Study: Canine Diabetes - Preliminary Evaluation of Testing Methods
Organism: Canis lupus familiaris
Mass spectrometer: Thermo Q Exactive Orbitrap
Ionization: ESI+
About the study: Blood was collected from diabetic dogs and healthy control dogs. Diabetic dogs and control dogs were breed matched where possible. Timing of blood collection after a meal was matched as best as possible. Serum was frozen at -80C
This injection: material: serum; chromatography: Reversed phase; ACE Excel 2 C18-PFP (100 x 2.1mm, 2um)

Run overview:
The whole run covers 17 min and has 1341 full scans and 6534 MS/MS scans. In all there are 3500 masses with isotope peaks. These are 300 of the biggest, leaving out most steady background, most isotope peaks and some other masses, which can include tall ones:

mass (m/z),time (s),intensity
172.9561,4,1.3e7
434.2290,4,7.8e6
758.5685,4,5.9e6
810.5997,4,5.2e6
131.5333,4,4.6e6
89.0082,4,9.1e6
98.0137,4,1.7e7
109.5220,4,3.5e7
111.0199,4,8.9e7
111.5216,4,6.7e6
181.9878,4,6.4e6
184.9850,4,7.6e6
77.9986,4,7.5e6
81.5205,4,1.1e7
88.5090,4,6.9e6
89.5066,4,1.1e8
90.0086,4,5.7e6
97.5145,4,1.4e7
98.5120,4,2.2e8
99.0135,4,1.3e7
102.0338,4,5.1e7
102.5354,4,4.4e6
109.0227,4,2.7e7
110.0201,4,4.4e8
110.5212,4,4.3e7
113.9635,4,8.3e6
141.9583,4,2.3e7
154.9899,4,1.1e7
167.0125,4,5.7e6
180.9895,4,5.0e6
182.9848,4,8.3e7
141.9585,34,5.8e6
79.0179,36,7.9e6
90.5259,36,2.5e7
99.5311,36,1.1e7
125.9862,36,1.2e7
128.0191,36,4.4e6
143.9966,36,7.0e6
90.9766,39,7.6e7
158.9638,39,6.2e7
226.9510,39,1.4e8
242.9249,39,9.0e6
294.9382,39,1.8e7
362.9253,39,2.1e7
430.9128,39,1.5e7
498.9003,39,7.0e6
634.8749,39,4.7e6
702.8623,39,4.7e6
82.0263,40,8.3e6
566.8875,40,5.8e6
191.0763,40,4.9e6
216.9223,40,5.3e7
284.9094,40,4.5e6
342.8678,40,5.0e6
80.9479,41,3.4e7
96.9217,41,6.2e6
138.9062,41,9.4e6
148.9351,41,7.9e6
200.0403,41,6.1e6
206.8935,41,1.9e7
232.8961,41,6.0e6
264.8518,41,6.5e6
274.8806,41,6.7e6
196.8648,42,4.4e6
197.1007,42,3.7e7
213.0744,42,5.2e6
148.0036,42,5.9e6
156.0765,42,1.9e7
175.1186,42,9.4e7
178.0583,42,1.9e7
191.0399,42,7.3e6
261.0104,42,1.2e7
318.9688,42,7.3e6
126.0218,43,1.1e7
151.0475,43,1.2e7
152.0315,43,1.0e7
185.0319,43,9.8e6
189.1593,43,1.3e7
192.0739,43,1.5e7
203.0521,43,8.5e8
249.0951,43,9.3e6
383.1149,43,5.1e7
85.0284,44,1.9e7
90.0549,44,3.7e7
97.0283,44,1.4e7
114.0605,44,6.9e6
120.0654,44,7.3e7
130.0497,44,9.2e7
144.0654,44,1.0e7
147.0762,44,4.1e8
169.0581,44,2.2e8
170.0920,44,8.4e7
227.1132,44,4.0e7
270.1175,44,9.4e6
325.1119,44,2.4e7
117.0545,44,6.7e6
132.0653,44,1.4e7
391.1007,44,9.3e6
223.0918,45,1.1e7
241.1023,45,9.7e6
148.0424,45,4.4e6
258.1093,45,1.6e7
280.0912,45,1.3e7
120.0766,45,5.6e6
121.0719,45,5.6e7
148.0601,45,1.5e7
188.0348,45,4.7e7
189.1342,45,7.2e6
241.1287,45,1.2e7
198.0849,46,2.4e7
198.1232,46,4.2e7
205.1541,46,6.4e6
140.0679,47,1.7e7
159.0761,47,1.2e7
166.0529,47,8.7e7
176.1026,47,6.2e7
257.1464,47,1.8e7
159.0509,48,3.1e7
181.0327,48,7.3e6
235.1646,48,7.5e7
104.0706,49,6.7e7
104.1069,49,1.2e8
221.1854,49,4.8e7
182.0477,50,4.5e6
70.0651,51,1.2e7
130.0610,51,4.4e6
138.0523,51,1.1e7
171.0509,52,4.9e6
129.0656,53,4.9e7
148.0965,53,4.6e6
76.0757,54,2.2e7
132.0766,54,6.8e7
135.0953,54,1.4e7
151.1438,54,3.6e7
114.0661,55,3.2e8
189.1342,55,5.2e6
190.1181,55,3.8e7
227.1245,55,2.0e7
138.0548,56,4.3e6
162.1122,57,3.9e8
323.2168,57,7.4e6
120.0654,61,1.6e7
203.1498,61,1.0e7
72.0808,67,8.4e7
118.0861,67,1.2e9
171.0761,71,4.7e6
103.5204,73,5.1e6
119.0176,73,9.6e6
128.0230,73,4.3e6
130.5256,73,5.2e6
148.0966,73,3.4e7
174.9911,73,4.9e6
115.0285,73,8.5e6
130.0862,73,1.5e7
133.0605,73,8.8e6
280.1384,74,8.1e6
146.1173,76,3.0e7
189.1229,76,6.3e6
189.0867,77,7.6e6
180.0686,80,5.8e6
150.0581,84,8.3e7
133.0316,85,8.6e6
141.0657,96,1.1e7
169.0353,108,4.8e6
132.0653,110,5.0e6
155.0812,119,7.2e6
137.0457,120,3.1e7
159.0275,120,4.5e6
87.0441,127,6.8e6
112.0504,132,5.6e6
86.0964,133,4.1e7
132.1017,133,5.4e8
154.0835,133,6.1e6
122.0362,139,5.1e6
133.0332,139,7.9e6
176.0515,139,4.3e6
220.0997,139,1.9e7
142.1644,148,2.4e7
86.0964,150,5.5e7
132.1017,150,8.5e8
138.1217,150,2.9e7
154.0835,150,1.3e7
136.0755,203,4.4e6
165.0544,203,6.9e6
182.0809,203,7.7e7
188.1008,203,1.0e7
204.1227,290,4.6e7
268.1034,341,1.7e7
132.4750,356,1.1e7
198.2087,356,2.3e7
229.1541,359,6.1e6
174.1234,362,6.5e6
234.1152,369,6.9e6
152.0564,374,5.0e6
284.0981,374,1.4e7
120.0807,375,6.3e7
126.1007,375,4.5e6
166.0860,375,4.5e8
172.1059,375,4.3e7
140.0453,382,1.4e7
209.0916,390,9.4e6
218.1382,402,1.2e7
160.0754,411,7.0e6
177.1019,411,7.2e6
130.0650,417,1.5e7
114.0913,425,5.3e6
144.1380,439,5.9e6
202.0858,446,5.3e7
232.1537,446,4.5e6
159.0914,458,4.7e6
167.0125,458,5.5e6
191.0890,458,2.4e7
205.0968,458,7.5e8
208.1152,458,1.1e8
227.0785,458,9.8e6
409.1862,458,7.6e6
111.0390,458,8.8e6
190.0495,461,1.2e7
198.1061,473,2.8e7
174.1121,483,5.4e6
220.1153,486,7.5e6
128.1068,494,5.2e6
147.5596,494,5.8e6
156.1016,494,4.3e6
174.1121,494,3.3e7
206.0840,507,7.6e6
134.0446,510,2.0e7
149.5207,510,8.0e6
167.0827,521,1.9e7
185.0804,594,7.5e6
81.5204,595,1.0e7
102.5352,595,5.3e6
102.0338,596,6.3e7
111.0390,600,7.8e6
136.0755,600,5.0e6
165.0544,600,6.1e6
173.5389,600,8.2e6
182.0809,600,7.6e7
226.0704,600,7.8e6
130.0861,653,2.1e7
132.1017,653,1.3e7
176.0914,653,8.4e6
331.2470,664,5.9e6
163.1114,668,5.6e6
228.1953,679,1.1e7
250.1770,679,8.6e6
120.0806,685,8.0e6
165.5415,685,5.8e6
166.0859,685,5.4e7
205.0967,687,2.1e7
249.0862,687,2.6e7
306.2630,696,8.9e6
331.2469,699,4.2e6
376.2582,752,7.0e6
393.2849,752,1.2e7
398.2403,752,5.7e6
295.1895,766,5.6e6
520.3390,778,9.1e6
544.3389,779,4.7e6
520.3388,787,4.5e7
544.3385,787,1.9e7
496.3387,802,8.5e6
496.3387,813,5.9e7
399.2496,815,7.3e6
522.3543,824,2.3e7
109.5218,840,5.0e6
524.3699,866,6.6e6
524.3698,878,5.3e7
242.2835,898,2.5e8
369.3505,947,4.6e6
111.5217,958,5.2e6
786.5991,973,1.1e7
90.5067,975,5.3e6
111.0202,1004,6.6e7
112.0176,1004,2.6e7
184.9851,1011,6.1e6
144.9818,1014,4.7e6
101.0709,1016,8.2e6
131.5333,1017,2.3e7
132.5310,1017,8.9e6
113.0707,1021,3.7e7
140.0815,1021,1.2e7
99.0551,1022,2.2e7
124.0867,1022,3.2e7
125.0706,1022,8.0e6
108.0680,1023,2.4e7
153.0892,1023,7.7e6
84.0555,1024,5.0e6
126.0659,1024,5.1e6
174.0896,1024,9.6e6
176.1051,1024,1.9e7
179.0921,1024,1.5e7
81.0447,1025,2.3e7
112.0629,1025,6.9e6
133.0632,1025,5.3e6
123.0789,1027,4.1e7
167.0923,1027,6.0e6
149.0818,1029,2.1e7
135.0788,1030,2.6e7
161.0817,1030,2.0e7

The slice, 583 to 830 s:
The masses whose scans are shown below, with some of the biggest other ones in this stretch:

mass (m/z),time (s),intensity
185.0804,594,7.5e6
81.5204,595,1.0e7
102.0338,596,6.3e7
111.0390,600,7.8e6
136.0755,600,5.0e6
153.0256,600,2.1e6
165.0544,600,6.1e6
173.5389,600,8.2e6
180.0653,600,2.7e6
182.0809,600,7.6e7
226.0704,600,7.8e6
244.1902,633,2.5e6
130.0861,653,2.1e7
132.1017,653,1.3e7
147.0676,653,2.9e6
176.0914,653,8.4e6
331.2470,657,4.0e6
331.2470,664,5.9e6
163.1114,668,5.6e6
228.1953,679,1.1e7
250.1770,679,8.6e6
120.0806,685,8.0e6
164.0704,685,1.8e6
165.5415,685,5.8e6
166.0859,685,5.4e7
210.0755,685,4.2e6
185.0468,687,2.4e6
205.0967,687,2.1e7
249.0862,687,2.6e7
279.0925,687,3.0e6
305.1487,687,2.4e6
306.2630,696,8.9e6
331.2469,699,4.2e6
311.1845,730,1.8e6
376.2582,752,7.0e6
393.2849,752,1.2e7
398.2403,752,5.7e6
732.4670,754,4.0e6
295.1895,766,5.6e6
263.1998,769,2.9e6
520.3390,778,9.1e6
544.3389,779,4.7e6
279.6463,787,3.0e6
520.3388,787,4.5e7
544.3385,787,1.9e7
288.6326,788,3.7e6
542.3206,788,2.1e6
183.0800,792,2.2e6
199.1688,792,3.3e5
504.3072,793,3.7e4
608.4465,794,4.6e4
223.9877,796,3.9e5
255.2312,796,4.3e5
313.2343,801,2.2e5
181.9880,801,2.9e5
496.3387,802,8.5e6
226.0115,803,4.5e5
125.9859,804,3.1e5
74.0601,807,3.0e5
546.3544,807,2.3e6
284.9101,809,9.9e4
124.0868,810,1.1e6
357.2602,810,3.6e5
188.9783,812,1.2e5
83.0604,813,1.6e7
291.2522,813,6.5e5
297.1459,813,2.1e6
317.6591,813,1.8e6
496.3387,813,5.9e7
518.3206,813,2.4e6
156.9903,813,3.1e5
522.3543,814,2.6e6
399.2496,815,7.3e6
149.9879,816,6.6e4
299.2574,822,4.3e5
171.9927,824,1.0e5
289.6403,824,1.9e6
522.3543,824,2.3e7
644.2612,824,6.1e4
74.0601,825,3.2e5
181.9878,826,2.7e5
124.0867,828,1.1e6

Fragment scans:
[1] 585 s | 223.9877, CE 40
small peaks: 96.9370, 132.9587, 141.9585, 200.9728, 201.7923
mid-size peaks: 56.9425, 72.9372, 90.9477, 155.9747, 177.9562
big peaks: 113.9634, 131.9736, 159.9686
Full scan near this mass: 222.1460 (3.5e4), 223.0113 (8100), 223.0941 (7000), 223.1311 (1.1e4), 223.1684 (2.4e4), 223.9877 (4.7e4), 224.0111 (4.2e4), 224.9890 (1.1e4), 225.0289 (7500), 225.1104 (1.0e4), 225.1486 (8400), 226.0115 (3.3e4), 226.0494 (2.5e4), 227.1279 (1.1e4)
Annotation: Reads as inorganic or metal-containing ion. (p = 0.80)

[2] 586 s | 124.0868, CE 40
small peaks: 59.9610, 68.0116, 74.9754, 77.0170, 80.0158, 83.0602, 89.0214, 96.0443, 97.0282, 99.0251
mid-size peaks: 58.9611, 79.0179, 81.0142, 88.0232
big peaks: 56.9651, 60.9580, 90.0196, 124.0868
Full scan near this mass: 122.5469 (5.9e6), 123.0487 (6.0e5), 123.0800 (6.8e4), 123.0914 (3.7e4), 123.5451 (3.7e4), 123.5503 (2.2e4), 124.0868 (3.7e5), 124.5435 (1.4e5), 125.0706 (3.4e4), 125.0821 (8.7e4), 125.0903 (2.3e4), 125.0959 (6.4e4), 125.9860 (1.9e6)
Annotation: Ion formula probably C6H10N3+. This ion alone may not settle the call. Much of the strong signal is not assigned to this ion.

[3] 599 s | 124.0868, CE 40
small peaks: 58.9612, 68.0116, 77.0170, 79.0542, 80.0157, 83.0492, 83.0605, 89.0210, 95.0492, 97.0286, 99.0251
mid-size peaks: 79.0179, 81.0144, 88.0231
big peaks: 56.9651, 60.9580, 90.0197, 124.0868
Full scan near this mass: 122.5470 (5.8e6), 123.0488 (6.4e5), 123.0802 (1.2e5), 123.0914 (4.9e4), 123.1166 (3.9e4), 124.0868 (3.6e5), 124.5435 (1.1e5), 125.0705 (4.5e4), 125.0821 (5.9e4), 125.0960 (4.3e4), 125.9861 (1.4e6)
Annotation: Ion formula probably C6H10N3+. This ion alone may not settle the call. Much of the strong signal is not assigned to this ion.

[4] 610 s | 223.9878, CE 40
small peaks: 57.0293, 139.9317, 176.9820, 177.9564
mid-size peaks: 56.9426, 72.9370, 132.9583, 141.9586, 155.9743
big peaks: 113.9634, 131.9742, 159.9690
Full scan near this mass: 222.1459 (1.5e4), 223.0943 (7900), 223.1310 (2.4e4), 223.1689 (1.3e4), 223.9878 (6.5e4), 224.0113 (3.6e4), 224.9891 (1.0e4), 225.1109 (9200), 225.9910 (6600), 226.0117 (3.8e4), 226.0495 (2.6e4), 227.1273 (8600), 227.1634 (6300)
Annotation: Reads as inorganic or metal-containing ion. (p = 0.80)

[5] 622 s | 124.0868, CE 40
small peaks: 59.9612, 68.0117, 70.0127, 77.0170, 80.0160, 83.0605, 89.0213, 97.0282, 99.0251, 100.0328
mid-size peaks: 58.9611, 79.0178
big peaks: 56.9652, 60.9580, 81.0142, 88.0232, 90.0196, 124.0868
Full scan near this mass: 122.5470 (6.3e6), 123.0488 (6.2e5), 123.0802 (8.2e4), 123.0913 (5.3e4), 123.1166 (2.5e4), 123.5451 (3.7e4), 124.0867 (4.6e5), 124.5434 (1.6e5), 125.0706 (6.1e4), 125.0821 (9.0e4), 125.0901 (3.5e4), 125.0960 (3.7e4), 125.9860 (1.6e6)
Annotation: Ion formula probably C6H10N3+. This spectrum alone may not be enough to confirm it. Much of the strong signal is not assigned to this ion.

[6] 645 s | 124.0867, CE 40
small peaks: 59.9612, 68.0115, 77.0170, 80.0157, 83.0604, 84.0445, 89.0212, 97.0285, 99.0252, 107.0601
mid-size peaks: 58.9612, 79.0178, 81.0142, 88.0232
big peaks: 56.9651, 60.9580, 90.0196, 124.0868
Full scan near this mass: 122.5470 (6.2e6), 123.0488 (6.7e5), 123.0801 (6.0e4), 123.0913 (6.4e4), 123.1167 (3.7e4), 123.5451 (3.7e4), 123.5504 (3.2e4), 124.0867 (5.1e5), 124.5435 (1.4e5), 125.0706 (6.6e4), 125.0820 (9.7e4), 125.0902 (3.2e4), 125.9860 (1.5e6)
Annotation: The ion is C6H10N3+. Possibly formed in the source. Much of the strong signal is not assigned to this ion.

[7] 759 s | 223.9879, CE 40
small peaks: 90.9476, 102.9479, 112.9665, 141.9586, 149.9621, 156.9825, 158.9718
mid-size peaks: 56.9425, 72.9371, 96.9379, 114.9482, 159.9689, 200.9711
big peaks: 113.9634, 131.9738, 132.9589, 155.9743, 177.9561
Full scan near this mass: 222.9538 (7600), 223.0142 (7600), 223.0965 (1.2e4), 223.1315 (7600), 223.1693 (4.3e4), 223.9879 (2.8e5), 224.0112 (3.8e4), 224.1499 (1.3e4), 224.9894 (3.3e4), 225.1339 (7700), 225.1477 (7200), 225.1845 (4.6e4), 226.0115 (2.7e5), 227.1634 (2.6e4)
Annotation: Reads as inorganic or metal-containing ion. (p = 0.80)

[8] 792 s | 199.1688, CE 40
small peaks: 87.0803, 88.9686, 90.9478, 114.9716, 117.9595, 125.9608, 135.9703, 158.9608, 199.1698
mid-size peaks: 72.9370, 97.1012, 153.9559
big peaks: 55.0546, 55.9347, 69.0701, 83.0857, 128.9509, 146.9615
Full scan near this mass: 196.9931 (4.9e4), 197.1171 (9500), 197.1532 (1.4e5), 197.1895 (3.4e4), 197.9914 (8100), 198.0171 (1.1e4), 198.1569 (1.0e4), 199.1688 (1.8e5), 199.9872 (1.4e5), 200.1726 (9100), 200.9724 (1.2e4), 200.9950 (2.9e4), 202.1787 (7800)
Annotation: The ion is C12H23O2+. Much of the strong signal is not assigned to this ion.

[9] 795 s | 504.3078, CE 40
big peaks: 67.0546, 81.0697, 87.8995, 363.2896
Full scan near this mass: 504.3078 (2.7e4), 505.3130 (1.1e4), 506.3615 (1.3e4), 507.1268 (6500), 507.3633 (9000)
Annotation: Ion formula probably C25H47NO7P+. (p = 0.81). Likely class: Glycerophospholipids.
Annotated peaks: 363.2896: C23H39O3+; 81.0697: C6H9+; 67.0546: C5H7+

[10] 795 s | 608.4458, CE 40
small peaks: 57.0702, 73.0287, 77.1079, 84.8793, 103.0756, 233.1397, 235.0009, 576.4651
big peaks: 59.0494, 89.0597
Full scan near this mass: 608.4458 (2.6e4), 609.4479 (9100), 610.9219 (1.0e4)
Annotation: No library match. No confident formula.

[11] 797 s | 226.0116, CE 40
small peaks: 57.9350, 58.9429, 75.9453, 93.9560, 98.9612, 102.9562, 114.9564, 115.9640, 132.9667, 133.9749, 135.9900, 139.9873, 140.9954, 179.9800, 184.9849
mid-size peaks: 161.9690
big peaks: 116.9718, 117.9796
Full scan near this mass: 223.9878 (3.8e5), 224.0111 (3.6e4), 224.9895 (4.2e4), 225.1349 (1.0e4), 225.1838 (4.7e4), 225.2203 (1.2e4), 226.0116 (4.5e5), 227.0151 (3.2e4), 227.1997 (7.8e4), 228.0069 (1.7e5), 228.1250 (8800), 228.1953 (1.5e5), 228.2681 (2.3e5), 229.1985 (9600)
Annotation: Reads as inorganic or metal-containing ion. (p = 0.80)

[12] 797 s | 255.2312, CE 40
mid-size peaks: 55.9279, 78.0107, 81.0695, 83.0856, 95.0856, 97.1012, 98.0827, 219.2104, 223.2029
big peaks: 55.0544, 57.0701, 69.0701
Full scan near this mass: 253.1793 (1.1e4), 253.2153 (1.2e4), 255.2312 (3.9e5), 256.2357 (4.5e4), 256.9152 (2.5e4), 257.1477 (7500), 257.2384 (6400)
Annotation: The ion is C16H31O2+. A better scan would help confirm this. (p = 0.98).
Ranked candidates for C16H30O2 [M+H]+: 11Z-Tetradecenyl acetate, CCC=CCCCCCCCCCCOC(C)=O 0.29; 12E-Tetradecenyl acetate, CC=CCCCCCCCCCCCOC(C)=O 0.03; other 0.68
Annotated peaks: 219.2104: C16H27+; 97.1012: C7H13+; 95.0856: C7H11+; 83.0856: C6H11+; 81.0695: C6H9+; 69.0701: C5H9+; 57.0701: C4H9+; 55.0544: C4H7+

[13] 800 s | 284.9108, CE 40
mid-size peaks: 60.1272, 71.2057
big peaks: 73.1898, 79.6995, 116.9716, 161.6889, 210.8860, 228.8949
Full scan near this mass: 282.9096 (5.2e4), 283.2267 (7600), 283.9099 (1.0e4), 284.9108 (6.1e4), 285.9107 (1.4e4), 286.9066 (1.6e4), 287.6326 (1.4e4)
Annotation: Reads as inorganic or metal-containing ion. (p = 0.80)

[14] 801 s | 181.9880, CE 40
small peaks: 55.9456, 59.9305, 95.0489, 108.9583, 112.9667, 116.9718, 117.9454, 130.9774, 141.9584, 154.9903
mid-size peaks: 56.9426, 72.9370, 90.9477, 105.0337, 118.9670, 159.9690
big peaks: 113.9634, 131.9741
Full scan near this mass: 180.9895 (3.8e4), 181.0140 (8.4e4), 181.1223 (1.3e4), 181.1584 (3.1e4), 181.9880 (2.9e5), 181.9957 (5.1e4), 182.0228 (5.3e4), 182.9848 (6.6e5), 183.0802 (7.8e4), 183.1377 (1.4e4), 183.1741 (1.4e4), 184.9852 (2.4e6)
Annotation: Reads as inorganic or metal-containing ion. (p = 0.80)

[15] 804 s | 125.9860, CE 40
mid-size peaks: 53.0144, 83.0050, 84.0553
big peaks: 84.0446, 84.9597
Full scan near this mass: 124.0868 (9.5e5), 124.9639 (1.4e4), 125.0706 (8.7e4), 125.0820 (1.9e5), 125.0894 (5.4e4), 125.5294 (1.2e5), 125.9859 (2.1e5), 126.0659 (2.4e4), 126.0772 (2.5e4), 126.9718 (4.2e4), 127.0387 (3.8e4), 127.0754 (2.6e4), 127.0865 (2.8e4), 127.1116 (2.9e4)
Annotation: Reads as inorganic or metal-containing ion. A better scan would help confirm this. (p = 0.78)

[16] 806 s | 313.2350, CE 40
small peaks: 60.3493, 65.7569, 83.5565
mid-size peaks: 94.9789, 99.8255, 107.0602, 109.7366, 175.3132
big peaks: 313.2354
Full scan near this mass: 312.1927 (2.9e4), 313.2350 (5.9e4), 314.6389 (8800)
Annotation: Ion formula probably C16H34NaO4+. This ion alone may not settle the call. Much of the strong signal is not assigned to this ion.

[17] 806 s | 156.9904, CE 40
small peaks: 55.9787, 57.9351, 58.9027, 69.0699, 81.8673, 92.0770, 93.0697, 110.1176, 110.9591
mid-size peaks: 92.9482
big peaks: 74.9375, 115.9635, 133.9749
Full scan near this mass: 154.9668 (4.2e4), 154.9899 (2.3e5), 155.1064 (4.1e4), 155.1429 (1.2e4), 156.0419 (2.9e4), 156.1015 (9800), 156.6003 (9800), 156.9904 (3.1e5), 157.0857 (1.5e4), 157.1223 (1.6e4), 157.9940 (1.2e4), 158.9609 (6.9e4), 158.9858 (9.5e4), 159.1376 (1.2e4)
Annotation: Reads as inorganic or metal-containing ion. (p = 0.80)

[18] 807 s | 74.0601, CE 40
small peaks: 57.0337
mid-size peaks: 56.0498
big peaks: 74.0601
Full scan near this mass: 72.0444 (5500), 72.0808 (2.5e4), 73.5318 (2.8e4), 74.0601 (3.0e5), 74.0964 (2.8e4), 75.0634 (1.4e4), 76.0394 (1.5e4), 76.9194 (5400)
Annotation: [M+H]+ of C3H7NO; best candidate, uncertain: Aminoacetone, CC(=O)CN. (p = 0.52).
Ranked candidates for C3H7NO [M+H]+: Aminoacetone, CC(=O)CN 0.52; other 0.48
Annotated peaks: 74.0601: C3H8NO+ (precursor); 57.0337: C3H5O+; 56.0498: C3H6N+

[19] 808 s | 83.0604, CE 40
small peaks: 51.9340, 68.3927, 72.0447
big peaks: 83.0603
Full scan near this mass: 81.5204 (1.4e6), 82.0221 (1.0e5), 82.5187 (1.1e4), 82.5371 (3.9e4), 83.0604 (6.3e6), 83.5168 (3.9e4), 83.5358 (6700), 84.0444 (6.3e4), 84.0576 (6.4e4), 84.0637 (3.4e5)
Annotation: The ion is C4H7N2+. A better scan would help confirm this.

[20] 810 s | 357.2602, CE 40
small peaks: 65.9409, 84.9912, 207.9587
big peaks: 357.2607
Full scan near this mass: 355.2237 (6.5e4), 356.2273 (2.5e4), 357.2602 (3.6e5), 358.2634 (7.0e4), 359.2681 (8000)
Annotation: The ion is C18H38NaO5+. This ion alone may not settle the call.

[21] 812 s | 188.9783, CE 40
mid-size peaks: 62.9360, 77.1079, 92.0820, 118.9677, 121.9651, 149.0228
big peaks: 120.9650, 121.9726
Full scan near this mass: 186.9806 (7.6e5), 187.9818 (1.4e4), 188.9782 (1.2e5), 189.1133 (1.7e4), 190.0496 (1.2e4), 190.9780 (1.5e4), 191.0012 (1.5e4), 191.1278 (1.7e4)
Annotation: Reads as inorganic or metal-containing ion. (p = 0.65)

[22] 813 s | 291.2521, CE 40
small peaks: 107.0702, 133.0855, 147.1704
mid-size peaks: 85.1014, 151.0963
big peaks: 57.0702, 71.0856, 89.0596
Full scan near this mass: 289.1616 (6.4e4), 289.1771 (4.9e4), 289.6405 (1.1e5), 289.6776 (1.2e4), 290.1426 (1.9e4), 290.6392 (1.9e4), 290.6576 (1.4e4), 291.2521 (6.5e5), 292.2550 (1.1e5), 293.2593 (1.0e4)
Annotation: [M+H]+ of C16H34O4; a weak lead is 2-[2-(2-decoxyethoxy)ethoxy]ethanol, CCCCCCCCCCOCCOCCOCCO or something close to it. (p = 0.54). Likely class: Organooxygen compounds.
Annotated peaks: 151.0963: C6H15O4+; 107.0702: C4H11O3+; 85.1014: C6H13+; 71.0856: C5H11+; 57.0702: C4H9+

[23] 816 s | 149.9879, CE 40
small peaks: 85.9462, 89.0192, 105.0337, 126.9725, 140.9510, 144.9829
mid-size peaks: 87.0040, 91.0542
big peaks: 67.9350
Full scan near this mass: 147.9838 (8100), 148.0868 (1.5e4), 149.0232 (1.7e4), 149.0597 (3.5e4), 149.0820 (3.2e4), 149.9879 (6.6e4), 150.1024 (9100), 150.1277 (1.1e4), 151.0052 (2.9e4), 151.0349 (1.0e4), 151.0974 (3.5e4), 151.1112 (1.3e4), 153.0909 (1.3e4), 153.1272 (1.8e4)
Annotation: Reads as inorganic or metal-containing ion. (p = 0.80)

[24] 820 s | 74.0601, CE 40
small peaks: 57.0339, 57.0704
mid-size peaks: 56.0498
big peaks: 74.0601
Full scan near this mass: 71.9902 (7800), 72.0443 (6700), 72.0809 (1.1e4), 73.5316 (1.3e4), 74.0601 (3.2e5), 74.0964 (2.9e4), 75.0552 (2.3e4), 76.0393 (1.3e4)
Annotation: Likely formula C3H7NO ([M+H]+, ion C3H8NO+). A better scan would help confirm this. (p = 0.85).
Ranked candidates for C3H7NO [M+H]+: Aminoacetone, CC(=O)CN 0.46; other 0.54
Annotated peaks: 74.0601: C3H8NO+ (precursor); 57.0339: C3H5O+; 56.0498: C3H6N+

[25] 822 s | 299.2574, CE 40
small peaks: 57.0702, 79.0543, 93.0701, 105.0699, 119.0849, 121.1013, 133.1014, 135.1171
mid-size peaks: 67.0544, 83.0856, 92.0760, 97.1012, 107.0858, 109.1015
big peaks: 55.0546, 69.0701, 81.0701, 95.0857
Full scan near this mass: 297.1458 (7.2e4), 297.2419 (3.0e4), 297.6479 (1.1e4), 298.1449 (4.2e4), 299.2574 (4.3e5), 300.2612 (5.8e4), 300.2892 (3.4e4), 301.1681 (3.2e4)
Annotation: The ion is C18H35O3+. A better scan would help confirm this. (p = 0.98).
Annotated peaks: 135.1171: C10H15+; 133.1014: C10H13+; 121.1013: C9H13+; 119.0849: C9H11+; 109.1015: C8H13+; 107.0858: C8H11+; 105.0699: C8H9+; 97.1012: C7H13+; 95.0857: C7H11+; 93.0701: C7H9+; 83.0856: C6H11+; 81.0701: C6H9+; 79.0543: C6H7+; 69.0701: C5H9+; 67.0544: C5H7+; 57.0702: C4H9+; 55.0546: C4H7+

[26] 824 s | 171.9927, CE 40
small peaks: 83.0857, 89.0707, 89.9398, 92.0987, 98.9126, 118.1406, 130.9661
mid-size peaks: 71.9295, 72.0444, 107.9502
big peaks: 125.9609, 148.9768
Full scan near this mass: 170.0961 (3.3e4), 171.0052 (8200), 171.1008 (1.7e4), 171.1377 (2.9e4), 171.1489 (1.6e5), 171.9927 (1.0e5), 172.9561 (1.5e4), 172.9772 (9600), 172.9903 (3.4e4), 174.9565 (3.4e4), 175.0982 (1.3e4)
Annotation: Likely iron adduct ion: FeC4H8N2O2+. (p = 0.90)

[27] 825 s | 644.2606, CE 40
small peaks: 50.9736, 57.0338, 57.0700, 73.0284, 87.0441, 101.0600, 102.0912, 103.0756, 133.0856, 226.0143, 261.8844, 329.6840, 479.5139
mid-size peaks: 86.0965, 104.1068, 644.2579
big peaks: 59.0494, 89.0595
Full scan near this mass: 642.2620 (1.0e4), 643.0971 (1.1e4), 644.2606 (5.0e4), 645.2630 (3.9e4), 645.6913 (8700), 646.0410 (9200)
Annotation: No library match. Formula candidates: C38H39NNaO7+, score 0.15.

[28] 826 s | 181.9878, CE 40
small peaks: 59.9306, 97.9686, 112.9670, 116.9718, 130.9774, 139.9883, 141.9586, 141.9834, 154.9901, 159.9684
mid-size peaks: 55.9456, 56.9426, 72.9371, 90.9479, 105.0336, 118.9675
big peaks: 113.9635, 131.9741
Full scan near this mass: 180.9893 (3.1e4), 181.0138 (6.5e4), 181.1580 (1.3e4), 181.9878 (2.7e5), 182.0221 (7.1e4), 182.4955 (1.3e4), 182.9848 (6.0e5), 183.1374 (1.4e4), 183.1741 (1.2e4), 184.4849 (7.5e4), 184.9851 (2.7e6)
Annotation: Reads as inorganic or metal-containing ion. (p = 0.80)

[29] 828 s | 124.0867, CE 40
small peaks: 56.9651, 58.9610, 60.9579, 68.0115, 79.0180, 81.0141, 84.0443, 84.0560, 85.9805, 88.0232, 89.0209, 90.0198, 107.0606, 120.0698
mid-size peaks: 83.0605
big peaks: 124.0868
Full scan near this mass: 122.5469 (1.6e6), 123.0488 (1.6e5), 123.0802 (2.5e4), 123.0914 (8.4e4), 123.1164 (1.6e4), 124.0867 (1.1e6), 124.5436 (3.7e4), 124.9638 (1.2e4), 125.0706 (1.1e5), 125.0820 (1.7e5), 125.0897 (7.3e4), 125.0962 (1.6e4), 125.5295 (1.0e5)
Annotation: The ion is C6H10N3+.

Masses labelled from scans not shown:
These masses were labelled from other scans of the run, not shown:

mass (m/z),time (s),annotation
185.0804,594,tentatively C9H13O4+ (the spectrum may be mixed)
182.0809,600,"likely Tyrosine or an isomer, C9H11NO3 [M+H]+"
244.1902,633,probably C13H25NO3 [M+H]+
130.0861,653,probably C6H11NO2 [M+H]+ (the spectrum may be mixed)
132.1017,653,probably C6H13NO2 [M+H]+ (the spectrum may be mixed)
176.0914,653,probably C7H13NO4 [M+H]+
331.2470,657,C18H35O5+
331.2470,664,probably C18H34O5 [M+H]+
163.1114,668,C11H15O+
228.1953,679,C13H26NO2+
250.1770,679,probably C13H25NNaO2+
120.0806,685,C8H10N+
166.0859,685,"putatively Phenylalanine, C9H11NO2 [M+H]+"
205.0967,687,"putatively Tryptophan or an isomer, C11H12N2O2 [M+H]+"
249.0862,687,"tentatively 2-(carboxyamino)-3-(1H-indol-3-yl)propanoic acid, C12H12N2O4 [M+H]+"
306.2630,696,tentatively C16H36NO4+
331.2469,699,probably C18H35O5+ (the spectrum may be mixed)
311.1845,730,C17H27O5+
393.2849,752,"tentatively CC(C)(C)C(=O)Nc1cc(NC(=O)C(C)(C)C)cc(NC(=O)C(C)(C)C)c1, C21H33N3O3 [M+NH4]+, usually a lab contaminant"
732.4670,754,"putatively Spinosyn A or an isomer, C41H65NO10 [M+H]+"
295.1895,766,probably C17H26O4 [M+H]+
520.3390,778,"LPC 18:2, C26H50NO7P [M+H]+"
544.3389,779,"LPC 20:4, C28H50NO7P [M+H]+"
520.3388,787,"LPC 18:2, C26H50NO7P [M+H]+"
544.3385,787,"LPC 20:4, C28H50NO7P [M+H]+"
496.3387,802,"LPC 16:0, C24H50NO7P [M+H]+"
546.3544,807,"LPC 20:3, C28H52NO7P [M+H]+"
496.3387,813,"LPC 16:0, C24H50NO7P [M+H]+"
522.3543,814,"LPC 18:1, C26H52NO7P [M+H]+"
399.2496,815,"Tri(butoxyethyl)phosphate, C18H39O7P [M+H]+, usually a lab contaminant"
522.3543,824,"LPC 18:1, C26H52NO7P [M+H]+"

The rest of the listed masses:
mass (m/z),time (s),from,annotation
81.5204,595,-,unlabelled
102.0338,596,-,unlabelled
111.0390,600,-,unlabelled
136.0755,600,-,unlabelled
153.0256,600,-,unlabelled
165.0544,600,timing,probably [M+H-NH3]+ of the molecule that gives 182.0809 (likely Tyrosine or an isomer)
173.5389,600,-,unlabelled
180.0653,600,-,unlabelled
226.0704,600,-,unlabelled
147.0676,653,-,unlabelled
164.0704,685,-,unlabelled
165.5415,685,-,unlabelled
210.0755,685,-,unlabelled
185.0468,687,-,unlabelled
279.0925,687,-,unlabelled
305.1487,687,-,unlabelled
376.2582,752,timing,"probably [M+H]+ of the molecule that gives 393.2849 (C21H33N3O3), usually a lab contaminant"
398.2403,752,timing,"probably [M+Na]+ of the molecule that gives 393.2849 (C21H33N3O3), usually a lab contaminant"
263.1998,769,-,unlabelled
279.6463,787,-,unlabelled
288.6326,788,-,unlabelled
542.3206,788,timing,probably [M+Na]+ of the molecule that gives 520.3388 (LPC 18:2)
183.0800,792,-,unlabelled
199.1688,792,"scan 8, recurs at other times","probably C12H23O2+ (the spectrum may be mixed) (perhaps background, or a peak's tail)"
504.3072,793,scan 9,tentatively C25H47NO7P+
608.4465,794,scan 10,unlabelled
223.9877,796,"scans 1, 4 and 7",probably an inorganic or metal-containing ion
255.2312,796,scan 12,probably C16H31O2+
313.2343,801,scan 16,tentatively C16H34NaO4+ (the spectrum may be mixed)
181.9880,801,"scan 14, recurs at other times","probably an inorganic or metal-containing ion (perhaps background, or a peak's tail)"
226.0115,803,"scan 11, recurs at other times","probably an inorganic or metal-containing ion (perhaps background, or a peak's tail)"
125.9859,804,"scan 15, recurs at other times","probably an inorganic or metal-containing ion (perhaps background, or a peak's tail)"
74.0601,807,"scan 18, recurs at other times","tentatively Aminoacetone, C3H7NO [M+H]+ (perhaps background, or a peak's tail)"
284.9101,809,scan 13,probably an inorganic or metal-containing ion
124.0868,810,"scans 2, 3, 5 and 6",tentatively C6H10N3+ (the spectrum may be mixed)
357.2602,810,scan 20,probably C18H38NaO5+
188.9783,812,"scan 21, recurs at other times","probably an inorganic or metal-containing ion (perhaps background, or a peak's tail)"
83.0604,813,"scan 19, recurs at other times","probably C4H7N2+ (perhaps background, or a peak's tail)"
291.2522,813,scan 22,"tentatively 2-[2-(2-decoxyethoxy)ethoxy]ethanol or an isomer, C16H34O4 [M+H]+, usually a lab contaminant"
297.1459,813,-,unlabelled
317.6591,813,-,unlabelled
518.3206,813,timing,probably [M+Na]+ of the molecule that gives 496.3387 (LPC 16:0)
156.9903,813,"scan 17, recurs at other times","probably an inorganic or metal-containing ion (perhaps background, or a peak's tail)"
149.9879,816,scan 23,probably an inorganic or metal-containing ion
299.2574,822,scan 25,probably C18H35O3+
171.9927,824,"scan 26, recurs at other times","probably an iron adduct ion (perhaps background, or a peak's tail)"
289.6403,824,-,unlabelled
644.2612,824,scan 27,unlabelled
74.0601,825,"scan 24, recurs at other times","probably C3H7NO [M+H]+ (perhaps background, or a peak's tail)"
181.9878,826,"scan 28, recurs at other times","probably an inorganic or metal-containing ion (perhaps background, or a peak's tail)"
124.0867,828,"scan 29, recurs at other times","probably C6H10N3+ (perhaps background, or a peak's tail)"

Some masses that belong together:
- At 600 s, 2 masses probably come from one molecule, likely Tyrosine or an isomer (C9H11NO3): 182.0809 [M+H]+ and 165.0544 [M+H-NH3]+.
- At 752 s, 3 masses probably come from one molecule, tentatively CC(C)(C)C(=O)Nc1cc(NC(=O)C(C)(C)C)cc(NC(=O)C(C)(C)C)c1 (C21H33N3O3), usually a lab contaminant: 393.2849 [M+NH4]+, 376.2582 [M+H]+ and 398.2403 [M+Na]+.
- At 787 s, 2 masses probably come from one molecule, LPC 18:2 (C26H50NO7P): 520.3388 [M+H]+ and 542.3206 [M+Na]+.
- At 813 s, 2 masses probably come from one molecule, LPC 16:0 (C24H50NO7P): 496.3387 [M+H]+ and 518.3206 [M+Na]+.